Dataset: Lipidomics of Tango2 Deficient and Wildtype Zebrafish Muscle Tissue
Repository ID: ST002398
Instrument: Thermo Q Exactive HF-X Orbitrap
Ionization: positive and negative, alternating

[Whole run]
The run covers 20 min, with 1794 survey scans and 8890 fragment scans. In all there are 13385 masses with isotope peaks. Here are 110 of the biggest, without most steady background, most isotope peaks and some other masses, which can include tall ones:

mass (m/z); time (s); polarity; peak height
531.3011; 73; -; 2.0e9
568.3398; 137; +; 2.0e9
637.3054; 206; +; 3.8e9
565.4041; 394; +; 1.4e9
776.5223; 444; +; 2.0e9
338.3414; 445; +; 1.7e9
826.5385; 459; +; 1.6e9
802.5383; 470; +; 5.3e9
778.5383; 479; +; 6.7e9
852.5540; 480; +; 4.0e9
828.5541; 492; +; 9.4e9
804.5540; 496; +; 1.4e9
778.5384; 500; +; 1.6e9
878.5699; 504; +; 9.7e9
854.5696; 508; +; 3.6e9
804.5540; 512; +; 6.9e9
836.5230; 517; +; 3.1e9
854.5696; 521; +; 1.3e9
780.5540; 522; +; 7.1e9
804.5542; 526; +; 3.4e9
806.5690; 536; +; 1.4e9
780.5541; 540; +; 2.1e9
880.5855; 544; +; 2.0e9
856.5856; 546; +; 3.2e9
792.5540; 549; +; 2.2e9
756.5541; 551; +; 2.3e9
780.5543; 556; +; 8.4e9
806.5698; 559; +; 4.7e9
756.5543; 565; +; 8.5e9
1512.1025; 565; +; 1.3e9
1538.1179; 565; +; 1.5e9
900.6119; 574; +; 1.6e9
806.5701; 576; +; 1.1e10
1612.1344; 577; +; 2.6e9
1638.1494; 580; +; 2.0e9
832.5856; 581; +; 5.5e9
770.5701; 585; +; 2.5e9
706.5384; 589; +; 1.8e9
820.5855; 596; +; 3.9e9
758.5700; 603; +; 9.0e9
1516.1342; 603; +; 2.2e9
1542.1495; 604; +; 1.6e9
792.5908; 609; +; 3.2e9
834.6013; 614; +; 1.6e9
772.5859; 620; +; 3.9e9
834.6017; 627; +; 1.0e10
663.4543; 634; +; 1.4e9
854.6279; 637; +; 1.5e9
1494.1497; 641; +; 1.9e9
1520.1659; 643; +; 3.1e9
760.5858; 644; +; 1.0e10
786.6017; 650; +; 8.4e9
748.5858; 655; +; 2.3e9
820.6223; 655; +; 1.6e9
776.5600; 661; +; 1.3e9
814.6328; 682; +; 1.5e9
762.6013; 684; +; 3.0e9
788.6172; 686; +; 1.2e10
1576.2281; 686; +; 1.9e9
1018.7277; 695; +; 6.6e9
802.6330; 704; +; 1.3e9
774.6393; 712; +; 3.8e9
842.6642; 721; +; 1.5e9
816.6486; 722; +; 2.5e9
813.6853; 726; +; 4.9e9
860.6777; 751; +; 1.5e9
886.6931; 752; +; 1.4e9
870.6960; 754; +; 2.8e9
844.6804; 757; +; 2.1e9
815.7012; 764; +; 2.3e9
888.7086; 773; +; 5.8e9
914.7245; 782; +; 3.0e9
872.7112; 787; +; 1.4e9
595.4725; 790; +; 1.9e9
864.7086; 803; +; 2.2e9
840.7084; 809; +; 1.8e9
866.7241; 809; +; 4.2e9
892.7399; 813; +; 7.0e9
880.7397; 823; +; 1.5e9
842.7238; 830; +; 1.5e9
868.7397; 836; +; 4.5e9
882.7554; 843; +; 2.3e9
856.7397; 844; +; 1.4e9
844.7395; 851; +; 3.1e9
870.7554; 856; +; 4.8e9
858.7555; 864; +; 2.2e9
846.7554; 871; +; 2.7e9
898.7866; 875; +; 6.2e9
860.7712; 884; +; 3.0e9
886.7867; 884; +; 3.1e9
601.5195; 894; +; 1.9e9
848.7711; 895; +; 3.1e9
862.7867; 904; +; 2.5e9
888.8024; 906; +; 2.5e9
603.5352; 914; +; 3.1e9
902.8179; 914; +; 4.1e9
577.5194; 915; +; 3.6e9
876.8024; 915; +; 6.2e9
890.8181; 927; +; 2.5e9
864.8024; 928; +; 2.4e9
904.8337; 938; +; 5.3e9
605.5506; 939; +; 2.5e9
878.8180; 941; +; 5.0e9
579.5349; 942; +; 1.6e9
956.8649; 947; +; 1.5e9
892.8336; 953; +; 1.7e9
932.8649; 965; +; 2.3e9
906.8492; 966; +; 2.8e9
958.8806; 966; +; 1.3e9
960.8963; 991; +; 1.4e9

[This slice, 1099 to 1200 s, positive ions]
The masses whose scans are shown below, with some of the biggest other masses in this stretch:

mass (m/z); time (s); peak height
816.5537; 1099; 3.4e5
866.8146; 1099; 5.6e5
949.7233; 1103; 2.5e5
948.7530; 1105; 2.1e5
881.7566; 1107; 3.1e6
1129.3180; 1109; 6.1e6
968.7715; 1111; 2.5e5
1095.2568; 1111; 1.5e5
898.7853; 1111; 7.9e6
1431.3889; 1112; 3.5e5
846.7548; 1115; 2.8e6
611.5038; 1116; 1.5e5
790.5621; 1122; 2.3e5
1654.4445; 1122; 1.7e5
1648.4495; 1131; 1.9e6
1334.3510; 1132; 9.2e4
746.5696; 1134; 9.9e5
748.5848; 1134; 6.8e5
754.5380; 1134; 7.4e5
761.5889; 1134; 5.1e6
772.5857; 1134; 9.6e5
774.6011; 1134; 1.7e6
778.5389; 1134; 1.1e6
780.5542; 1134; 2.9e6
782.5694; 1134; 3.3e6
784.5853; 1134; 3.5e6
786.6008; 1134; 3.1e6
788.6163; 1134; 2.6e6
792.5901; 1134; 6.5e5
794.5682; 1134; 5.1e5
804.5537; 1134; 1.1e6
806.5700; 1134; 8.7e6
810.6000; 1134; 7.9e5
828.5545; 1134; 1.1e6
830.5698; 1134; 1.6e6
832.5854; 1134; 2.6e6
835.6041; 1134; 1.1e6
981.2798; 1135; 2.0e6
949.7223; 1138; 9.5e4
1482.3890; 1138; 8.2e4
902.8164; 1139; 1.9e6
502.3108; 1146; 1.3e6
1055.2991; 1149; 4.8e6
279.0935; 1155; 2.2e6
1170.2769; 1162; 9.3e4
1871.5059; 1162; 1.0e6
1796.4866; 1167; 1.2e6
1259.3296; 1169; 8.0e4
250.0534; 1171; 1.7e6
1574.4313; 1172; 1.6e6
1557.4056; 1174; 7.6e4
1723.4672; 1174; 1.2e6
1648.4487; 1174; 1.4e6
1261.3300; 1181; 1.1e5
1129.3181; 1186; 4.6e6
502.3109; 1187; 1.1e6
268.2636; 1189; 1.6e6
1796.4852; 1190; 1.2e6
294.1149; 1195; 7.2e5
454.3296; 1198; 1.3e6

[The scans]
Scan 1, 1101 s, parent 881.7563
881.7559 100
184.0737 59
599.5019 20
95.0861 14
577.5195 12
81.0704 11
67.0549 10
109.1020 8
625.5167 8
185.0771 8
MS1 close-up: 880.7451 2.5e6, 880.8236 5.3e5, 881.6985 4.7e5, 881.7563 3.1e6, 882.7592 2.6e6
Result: Small ions: 109.1020 C8H13+, 95.0861 C7H11+, 81.0704 C6H9+, 67.0549 C5H7+.

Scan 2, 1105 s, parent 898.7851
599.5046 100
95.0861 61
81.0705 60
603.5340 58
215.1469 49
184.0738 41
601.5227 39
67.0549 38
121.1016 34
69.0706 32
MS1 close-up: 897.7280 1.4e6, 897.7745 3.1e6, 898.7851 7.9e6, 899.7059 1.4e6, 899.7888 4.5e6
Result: [M+NH4]+ of TG 54:5, C57H100O6 (rule-based lipid annotation).
Fragment ions:
  67.0549 C5H7+
  69.0706 C5H9+
  81.0705 C6H9+
  95.0861 C7H11+
  121.1016 C9H13+
  599.5046 C39H67O4+
  601.5227 C39H69O4+

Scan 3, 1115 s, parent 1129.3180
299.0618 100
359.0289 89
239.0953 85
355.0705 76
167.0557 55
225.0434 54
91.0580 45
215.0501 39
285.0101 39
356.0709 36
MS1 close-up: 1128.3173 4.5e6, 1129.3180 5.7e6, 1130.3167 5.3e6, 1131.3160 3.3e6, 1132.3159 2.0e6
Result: Unknown.

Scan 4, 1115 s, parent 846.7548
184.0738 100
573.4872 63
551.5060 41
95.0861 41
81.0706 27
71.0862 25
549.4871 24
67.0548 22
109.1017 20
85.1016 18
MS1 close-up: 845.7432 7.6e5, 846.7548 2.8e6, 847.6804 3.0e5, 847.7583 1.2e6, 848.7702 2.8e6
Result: [M+NH4]+ of TG 50:3, C53H96O6 (rule-based lipid annotation). Sum composition; the individual chains are not resolved.
Fragment ions:
  67.0548 C5H7+
  71.0862 C5H11+
  81.0706 C6H9+
  85.1016 C6H13+
  95.0861 C7H11+
  109.1017 C8H13+
  551.5060 C35H67O4+

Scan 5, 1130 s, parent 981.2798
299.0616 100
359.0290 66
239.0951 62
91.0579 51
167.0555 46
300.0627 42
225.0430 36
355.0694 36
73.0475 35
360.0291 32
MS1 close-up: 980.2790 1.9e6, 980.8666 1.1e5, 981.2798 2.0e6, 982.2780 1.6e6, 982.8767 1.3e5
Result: Reads as siloxane background ion.

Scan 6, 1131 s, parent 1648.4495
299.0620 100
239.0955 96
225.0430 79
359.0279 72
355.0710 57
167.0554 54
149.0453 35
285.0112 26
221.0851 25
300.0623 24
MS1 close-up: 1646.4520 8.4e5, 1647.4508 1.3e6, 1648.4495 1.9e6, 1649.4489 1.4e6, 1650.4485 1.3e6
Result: Reads as siloxane background ion.

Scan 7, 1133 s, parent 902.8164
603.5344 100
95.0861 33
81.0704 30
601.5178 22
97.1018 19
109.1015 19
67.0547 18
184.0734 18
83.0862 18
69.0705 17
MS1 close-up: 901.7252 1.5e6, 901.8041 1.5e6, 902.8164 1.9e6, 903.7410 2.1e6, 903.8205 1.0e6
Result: Level 3: TG 54:3 | C57H104O6 | [M+NH4]+.
Fragment ions:
  67.0547 C5H7+
  69.0705 C5H9+
  81.0704 C6H9+
  83.0862 C6H11+
  95.0861 C7H11+
  97.1018 C7H13+
  109.1015 C8H13+

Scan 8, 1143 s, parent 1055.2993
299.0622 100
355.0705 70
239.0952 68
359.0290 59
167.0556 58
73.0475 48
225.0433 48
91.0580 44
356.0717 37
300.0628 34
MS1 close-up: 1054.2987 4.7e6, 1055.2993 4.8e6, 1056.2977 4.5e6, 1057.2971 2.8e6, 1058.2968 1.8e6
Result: Reads as siloxane background ion.

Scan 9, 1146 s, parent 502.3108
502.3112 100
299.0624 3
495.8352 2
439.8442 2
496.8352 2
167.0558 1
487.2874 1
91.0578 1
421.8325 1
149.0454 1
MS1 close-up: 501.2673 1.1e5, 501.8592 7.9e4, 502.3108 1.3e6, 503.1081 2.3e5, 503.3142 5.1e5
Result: Reads as siloxane background ion.

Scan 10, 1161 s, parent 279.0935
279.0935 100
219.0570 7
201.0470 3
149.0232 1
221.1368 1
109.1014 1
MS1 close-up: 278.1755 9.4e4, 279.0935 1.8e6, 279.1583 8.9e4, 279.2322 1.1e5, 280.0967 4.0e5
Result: Triphenylphosphine oxide, O=P(c1ccccc1)(c1ccccc1)c1ccccc1; C18H15OP, [M+H]+. No standard was run.

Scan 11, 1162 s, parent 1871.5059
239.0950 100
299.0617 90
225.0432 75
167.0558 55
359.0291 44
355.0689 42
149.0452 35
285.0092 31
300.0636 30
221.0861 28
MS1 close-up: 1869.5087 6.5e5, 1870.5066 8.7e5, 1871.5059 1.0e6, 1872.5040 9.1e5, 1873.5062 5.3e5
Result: Reads as siloxane background ion.

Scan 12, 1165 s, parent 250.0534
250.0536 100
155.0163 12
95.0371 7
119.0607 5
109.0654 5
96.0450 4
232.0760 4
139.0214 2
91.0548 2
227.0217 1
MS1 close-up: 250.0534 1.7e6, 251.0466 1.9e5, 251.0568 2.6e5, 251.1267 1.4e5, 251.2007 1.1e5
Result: Small ions: 109.0654 C7H9O+, 96.0450 C5H6NO+, 91.0548 C7H7+.

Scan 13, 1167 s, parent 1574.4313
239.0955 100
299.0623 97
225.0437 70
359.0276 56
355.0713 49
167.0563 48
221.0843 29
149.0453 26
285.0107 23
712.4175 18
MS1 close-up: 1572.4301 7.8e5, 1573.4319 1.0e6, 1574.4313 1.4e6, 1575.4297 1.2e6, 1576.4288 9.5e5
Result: Reads as siloxane background ion.

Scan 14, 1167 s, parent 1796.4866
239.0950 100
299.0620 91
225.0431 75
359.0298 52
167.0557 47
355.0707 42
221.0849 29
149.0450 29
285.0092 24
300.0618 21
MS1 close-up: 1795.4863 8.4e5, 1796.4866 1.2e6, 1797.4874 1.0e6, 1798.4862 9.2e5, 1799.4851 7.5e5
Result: Reads as siloxane background ion.

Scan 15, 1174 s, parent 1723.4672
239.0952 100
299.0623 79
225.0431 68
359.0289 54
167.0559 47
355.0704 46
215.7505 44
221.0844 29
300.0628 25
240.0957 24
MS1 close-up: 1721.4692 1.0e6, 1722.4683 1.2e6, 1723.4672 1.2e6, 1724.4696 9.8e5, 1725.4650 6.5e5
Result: Reads as siloxane background ion.

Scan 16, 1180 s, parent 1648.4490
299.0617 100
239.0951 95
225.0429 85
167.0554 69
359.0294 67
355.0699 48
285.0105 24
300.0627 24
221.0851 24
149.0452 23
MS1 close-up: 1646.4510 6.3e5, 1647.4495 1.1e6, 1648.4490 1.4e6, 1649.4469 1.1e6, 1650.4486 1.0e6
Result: Reads as siloxane background ion.

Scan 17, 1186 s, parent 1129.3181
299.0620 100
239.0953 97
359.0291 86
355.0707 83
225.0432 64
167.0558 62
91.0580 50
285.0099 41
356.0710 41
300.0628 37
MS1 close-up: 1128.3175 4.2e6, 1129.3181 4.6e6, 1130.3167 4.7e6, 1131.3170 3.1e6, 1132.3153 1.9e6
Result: Reads as siloxane background ion.

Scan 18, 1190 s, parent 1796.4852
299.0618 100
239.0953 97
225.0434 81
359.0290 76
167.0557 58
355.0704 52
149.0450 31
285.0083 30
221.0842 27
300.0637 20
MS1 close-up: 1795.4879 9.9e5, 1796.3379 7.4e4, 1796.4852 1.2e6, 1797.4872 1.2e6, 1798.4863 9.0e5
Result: Reads as siloxane background ion.

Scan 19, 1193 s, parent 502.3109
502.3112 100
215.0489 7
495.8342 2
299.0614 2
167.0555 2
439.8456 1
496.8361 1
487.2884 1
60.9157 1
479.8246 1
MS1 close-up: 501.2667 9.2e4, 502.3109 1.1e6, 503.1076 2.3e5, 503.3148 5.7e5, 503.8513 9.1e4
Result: Reads as siloxane background ion. A better scan would help confirm this.

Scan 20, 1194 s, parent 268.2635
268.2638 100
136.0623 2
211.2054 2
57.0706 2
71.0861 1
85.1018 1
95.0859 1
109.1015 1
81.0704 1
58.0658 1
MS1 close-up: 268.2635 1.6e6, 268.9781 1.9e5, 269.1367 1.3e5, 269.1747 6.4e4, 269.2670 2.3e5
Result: Ion formula C17H34NO+; adduct and structure open.
Fragment ions:
  57.0706 C4H9+
  58.0658 C3H8N+
  71.0861 C5H11+
  81.0704 C6H9+
  85.1018 C6H13+
  95.0859 C7H11+
  109.1015 C8H13+
  268.2638 C17H34NO+ (precursor)

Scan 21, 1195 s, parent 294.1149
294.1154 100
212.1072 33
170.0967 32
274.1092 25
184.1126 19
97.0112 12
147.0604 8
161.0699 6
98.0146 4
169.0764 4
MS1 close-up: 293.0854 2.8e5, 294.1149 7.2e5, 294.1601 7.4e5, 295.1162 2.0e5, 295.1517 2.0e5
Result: Neutral losses: HF to 274.1092. Small ions: 170.0967 C12H12N+. The spectrum may be mixed.

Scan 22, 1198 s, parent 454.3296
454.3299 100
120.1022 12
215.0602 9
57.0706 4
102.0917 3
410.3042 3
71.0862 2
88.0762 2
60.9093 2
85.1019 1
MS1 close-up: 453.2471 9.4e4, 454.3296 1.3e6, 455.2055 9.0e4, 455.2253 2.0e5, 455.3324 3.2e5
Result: Small ions: 120.1022 C5H14NO2+, 102.0917 C5H12NO+, 88.0762 C4H10NO+, 85.1019 C6H13+, 71.0862 C5H11+, 57.0706 C4H9+.

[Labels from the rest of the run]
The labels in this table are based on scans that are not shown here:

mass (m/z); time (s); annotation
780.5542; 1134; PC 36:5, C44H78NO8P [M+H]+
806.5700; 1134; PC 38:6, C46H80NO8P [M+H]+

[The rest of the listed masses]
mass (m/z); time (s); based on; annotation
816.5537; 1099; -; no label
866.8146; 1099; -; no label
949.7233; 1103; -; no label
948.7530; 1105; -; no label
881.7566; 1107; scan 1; no label
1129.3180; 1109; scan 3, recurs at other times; no label (perhaps background, or a peak's tail)
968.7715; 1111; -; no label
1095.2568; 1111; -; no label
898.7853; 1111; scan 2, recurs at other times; TG 54:5, C57H100O6 [M+NH4]+ (perhaps background, or a peak's tail)
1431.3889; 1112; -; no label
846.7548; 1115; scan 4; TG 50:3, C53H96O6 [M+NH4]+
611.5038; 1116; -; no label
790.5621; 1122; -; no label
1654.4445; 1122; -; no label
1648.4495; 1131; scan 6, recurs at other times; probably a siloxane background ion (perhaps background, or a peak's tail)
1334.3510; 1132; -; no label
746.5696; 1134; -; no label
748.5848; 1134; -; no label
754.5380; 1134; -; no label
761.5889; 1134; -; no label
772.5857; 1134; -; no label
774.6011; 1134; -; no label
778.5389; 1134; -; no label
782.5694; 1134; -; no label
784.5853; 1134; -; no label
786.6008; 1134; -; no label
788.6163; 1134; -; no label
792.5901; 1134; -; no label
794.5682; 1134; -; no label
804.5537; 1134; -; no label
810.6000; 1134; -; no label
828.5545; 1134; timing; probably [M+Na]+ of the molecule that gives 806.5700 (PC 38:6)
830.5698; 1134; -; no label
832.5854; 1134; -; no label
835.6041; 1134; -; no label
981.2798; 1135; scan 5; probably a siloxane background ion
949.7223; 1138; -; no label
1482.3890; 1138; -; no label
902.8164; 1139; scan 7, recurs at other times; TG 54:3, C57H104O6 [M+NH4]+ (perhaps background, or a peak's tail)
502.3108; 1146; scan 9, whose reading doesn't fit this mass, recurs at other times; no label (perhaps background, or a peak's tail)
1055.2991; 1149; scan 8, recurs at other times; probably a siloxane background ion (perhaps background, or a peak's tail)
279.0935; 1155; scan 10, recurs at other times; likely Triphenylphosphine oxide, C18H15OP [M+H]+, usually a lab contaminant (perhaps background, or a peak's tail)
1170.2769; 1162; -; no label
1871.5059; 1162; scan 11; probably a siloxane background ion
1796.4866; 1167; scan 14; probably a siloxane background ion
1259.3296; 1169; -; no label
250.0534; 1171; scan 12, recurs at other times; no label (perhaps background, or a peak's tail)
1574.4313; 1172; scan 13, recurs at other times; probably a siloxane background ion (perhaps background, or a peak's tail)
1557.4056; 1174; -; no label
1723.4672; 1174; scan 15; probably a siloxane background ion
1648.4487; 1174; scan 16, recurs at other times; probably a siloxane background ion (perhaps background, or a peak's tail)
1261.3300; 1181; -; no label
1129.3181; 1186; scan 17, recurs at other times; probably a siloxane background ion (perhaps background, or a peak's tail)
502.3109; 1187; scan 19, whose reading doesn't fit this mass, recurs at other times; no label (perhaps background, or a peak's tail)
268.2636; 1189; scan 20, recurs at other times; C17H34NO+ (perhaps background, or a peak's tail)
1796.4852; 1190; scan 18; probably a siloxane background ion
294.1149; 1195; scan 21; no label
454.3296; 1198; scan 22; no label

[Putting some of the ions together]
- At 1134 s, 2 masses probably come from one molecule, PC 38:6 (C46H80NO8P): 806.5700 [M+H]+ and 828.5545 [M+Na]+.